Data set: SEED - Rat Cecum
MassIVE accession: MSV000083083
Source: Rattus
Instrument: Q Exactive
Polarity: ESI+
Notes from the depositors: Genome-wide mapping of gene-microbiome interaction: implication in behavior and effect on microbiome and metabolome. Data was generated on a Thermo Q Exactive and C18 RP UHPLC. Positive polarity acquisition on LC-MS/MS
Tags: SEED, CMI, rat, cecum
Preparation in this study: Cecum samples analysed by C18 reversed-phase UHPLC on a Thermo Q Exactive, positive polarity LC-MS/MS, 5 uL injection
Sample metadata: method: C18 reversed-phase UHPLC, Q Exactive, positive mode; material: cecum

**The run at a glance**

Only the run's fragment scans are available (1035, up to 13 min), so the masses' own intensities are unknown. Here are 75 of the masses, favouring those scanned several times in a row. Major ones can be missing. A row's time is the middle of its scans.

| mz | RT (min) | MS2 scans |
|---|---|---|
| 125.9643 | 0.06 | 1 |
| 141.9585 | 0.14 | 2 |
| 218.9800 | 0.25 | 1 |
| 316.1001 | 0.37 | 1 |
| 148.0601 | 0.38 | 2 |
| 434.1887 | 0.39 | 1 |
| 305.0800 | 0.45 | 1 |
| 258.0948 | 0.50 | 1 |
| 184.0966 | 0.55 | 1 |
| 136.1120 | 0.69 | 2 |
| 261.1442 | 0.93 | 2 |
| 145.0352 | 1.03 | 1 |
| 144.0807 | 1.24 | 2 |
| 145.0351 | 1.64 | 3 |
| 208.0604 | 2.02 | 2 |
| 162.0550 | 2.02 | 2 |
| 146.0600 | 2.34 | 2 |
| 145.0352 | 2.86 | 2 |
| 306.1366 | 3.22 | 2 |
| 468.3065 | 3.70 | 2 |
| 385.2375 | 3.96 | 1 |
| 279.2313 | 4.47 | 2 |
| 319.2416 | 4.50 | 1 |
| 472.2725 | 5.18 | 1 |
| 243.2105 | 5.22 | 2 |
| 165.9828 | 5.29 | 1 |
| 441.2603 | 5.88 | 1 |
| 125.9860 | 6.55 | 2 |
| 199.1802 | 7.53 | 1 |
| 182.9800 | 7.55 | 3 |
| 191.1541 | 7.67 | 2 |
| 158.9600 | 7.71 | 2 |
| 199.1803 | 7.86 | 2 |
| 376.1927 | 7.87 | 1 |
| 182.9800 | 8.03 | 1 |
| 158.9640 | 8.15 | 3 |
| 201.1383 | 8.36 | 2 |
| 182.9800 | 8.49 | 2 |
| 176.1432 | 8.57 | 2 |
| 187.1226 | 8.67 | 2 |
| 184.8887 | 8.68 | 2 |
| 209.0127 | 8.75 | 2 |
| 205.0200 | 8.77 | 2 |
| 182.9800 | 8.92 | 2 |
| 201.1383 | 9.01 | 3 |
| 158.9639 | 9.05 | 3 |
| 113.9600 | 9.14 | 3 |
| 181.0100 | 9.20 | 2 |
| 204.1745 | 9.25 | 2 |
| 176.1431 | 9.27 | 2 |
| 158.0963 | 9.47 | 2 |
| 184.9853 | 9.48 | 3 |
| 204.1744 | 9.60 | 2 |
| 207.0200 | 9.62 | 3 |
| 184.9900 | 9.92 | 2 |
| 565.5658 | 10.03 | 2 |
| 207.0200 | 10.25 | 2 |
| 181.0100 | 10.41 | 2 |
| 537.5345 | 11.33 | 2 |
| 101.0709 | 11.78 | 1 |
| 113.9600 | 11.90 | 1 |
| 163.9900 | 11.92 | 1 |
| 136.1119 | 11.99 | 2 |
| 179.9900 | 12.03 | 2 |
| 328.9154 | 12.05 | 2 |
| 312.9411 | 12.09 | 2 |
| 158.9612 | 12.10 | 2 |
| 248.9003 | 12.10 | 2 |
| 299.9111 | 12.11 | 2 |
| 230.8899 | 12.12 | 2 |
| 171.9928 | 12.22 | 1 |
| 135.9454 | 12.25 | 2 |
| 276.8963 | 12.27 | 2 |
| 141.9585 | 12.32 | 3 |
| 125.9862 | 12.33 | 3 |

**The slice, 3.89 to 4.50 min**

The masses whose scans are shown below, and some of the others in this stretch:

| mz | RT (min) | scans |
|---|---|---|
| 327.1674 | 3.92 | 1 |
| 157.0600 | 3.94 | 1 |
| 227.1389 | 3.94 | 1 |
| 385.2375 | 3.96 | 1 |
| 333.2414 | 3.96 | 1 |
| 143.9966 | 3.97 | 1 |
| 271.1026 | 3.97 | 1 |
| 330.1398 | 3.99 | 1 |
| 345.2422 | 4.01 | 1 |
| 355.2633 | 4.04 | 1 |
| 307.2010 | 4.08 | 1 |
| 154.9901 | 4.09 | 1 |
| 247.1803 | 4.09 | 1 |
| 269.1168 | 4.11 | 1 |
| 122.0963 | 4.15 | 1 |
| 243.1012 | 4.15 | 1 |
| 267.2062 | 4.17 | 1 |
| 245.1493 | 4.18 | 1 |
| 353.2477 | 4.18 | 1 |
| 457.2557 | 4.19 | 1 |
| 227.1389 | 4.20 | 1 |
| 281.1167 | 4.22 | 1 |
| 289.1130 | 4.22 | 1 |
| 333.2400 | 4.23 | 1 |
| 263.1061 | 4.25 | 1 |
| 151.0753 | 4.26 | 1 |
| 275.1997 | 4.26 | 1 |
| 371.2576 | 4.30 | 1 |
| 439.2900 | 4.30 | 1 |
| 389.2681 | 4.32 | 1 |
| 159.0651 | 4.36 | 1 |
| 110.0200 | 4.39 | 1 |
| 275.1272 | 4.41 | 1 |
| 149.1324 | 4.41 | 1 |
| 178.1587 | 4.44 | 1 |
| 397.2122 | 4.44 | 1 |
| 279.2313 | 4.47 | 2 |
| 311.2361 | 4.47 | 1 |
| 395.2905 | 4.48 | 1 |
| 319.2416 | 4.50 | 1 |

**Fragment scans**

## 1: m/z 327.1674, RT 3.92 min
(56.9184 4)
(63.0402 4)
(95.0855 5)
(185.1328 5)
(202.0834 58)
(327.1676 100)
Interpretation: Ion C17H24N2NaO3+, likely [M+Na]+ of C17H24N2O3; structure open. This scan alone may not settle the call.
Peaks: m/z 327.1676 C17H24N2NaO3+ (precursor); m/z 202.0834 C10H13NNaO2+; m/z 185.1328 C14H17+; m/z 95.0855 C7H11+

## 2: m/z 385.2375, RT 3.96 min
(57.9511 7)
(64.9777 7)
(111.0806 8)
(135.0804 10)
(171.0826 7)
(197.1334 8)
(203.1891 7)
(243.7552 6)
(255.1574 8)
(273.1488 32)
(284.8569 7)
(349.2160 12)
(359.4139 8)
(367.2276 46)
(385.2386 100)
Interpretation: Best ion formula, uncertain: C24H33O4+.
Peaks: m/z 385.2386 C24H33O4+ (precursor); m/z 367.2276 C24H31O3+; m/z 349.2160 C24H29O2+; m/z 273.1488 C17H21O3+; m/z 135.0804 C9H11O+; m/z 111.0806 C7H11O+

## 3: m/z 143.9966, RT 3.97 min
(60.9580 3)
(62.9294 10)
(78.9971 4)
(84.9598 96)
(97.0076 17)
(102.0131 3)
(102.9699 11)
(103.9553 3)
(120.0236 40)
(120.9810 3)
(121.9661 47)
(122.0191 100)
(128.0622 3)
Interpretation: Reads as inorganic or metal-containing ion. This scan alone may not settle the call.

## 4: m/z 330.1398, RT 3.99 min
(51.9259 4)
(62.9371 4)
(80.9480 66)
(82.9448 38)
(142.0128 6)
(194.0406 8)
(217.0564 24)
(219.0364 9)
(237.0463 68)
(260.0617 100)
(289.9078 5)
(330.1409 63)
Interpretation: Best ion formula, uncertain: C12H20N5O6+. This ion alone may not settle the call.

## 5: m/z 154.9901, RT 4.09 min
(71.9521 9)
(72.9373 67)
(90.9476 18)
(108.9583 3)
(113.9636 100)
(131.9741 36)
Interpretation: Reads as inorganic or metal-containing ion.

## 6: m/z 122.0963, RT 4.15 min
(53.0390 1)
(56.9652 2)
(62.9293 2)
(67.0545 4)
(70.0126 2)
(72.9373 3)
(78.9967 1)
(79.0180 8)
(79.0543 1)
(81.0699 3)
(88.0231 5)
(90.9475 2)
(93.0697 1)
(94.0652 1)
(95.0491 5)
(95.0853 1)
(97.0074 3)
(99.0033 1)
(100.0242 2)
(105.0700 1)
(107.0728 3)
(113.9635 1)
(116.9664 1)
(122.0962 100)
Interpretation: Composition C8H12N+; not identified further.

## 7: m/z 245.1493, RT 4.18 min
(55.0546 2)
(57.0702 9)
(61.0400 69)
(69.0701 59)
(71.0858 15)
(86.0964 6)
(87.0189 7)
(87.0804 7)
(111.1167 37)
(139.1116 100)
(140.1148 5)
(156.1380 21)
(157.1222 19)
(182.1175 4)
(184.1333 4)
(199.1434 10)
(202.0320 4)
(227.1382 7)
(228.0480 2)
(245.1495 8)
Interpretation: [M+H]+ of C11H20N2O4; best candidate, uncertain: 2-(carbamoylcarbamoyl)-2-ethyl-3-methylhexanoic acid, CCCC(C)C(CC)(C(=O)O)C(=O)NC(N)=O. Likely class: Carboxylic acids and derivatives.
Peaks: m/z 245.1495 C11H21N2O4+ (precursor); m/z 227.1382 C11H19N2O3+; m/z 199.1434 C10H19N2O2+; m/z 184.1333 C10H18NO2+; m/z 157.1222 C9H17O2+; m/z 156.1380 C9H18NO+; m/z 139.1116 C9H15O+; m/z 111.1167 C8H15+; m/z 87.0804 C5H11O+; m/z 87.0189 C2H3N2O2+; m/z 86.0964 C5H12N+; m/z 71.0858 C5H11+; m/z 69.0701 C5H9+; m/z 57.0702 C4H9+
Candidates for C11H20N2O4 [M+H]+, with the chance of each: 2-(carbamoylcarbamoyl)-2-ethyl-3-methylhexanoic acid, CCCC(C)C(CC)(C(=O)O)C(=O)NC(N)=O, p=67%; something else, p=33%

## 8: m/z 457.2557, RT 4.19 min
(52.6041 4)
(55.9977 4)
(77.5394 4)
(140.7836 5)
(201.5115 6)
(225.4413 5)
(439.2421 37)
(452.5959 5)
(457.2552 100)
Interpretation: Composition C25H38NaO6+; not identified further. This scan alone may not settle the call.

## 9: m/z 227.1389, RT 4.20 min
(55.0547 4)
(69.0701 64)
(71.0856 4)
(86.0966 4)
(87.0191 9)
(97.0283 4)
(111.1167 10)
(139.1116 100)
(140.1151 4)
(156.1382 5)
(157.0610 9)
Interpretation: Appears at about the same time as scan 7, and together they fit one molecule, C11H20N2O4, as [M+H]+ there and [M+H-H2O]+ here. Going by this scan only: [M+H]+ of C11H18N2O3; best candidate, uncertain: pentobarbital, CCCC(C)C1(CC)C(=O)NC(=O)NC1=O. Likely class: Diazines.
Peaks: m/z 157.0610 C6H9N2O3+; m/z 156.1382 C9H18NO+; m/z 139.1116 C9H15O+; m/z 111.1167 C8H15+; m/z 87.0191 C2H3N2O2+; m/z 86.0966 C5H12N+; m/z 71.0856 C5H11+; m/z 69.0701 C5H9+
Candidates for C11H18N2O3 [M+H]+, with the chance of each: pentobarbital, CCCC(C)C1(CC)C(=O)NC(=O)NC1=O, p=66%; Amobarbital, CCC1(CCC(C)C)C(=O)N=C(O)NC1=O, p=20%; something else, p=14%

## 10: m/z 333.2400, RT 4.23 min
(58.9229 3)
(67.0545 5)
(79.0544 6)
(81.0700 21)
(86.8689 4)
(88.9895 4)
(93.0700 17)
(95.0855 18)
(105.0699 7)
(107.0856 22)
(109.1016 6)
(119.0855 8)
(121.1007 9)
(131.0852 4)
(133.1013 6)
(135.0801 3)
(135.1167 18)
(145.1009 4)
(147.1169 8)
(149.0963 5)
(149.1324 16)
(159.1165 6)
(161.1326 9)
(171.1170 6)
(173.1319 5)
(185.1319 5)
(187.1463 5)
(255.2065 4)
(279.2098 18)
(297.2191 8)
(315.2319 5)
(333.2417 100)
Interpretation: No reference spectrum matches. Formula candidates: C19H34NaO3+, score 0.17. Losses from the precursor: 2 H2O to 297.2191. Fragments with one fitting formula: 173.1319 C13H17+, 149.1324 C11H17+, 135.1167 C10H15+, 133.1013 C10H13+, 131.0852 C10H11+, 121.1007 C9H13+, 119.0855 C9H11+, 109.1016 C8H13+, 107.0856 C8H11+, 105.0699 C8H9+, 95.0855 C7H11+, 93.0700 C7H9+, 81.0700 C6H9+, 79.0544 C6H7+, 67.0545 C5H7+.

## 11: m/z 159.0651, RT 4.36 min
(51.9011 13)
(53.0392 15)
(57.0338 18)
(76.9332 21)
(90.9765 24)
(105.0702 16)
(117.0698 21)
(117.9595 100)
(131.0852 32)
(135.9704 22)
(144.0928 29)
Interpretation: Reads as inorganic or metal-containing ion. This scan alone may not settle the call.

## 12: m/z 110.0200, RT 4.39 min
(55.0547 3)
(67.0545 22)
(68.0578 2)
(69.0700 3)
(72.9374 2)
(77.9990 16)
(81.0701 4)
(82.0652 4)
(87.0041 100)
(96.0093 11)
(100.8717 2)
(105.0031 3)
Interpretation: Reads as inorganic or metal-containing ion. This scan alone may not settle the call.

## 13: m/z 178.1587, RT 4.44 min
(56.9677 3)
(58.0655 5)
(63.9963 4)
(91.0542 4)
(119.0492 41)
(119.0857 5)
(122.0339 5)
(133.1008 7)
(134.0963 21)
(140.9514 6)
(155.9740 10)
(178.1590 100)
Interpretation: Ion C12H20N+, likely [M+H]+ of C12H19N; structure open.

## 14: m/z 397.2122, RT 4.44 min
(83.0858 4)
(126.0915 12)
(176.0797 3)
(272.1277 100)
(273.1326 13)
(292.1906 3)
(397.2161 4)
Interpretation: Best ion formula, uncertain: C23H29N2O4+.
Peaks: m/z 397.2161 C23H29N2O4+ (precursor); m/z 272.1277 C16H18NO3+; m/z 126.0915 C7H12NO+

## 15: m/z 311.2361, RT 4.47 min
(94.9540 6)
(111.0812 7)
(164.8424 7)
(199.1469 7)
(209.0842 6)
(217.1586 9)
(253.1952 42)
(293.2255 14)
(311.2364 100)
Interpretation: Best ion formula, uncertain: C22H31O+.
Peaks: m/z 311.2364 C22H31O+ (precursor); m/z 293.2255 C22H29+; m/z 253.1952 C19H25+; m/z 217.1586 C15H21O+; m/z 111.0812 C7H11O+

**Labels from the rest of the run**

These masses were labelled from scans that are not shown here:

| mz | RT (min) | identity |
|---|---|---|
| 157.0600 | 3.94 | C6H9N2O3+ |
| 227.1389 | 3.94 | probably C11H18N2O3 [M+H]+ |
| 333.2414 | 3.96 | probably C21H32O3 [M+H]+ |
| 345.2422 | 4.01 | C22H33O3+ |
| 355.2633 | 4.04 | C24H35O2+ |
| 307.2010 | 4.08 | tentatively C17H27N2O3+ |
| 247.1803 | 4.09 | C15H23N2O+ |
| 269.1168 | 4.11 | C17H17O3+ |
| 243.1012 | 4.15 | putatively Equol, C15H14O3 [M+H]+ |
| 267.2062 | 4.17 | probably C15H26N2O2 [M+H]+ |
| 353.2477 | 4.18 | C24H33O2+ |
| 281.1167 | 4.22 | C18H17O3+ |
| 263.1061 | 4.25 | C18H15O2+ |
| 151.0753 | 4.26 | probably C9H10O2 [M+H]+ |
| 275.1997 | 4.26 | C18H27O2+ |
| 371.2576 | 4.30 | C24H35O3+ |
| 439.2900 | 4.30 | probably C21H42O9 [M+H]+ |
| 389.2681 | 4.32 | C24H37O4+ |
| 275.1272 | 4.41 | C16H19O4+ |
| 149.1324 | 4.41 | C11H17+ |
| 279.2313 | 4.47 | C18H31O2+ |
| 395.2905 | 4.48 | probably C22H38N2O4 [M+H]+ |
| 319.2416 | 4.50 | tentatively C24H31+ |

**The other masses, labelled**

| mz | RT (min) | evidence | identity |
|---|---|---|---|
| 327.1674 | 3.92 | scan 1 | probably C17H24N2O3 [M+Na]+ |
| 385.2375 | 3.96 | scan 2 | tentatively C24H33O4+ |
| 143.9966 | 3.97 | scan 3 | probably an inorganic or metal-containing ion |
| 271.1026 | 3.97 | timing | probably [M+2Na-H]+ of the molecule that gives 227.1389 (C11H18N2O3) |
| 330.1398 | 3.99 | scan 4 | tentatively C12H20N5O6+ |
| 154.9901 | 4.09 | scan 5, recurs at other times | probably an inorganic or metal-containing ion (perhaps background, or a peak's tail) |
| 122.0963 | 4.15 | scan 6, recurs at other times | probably C8H12N+ (perhaps background, or a peak's tail) |
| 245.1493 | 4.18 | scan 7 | tentatively 2-(carbamoylcarbamoyl)-2-ethyl-3-methylhexanoic acid, C11H20N2O4 [M+H]+ |
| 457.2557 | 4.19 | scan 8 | probably C25H38NaO6+ |
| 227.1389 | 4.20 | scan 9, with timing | tentatively pentobarbital, C11H18N2O3 [M+H]+, though it may just be [M+H-H2O]+ of the molecule that gives 245.1493 (C11H20N2O4) |
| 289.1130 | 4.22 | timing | probably [M+2Na-H]+ of the molecule that gives 245.1493 (C11H20N2O4) |
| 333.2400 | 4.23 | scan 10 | unknown |
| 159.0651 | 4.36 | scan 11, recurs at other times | probably an inorganic or metal-containing ion (perhaps background, or a peak's tail) |
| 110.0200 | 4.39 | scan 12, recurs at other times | probably an inorganic or metal-containing ion (perhaps background, or a peak's tail) |
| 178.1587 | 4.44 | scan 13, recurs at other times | probably C12H19N [M+H]+ (perhaps background, or a peak's tail) |
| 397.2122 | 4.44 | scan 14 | tentatively C23H29N2O4+ |
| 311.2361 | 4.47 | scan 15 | tentatively C22H31O+ |

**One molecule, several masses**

- At 3.94 min, 2 masses probably come from one molecule, C11H18N2O3: 227.1389 [M+H]+ and 271.1026 [M+2Na-H]+.
- At 4.18 min, 2 masses probably come from one molecule, tentatively 2-(carbamoylcarbamoyl)-2-ethyl-3-methylhexanoic acid (C11H20N2O4): 245.1493 [M+H]+ and 289.1130 [M+2Na-H]+.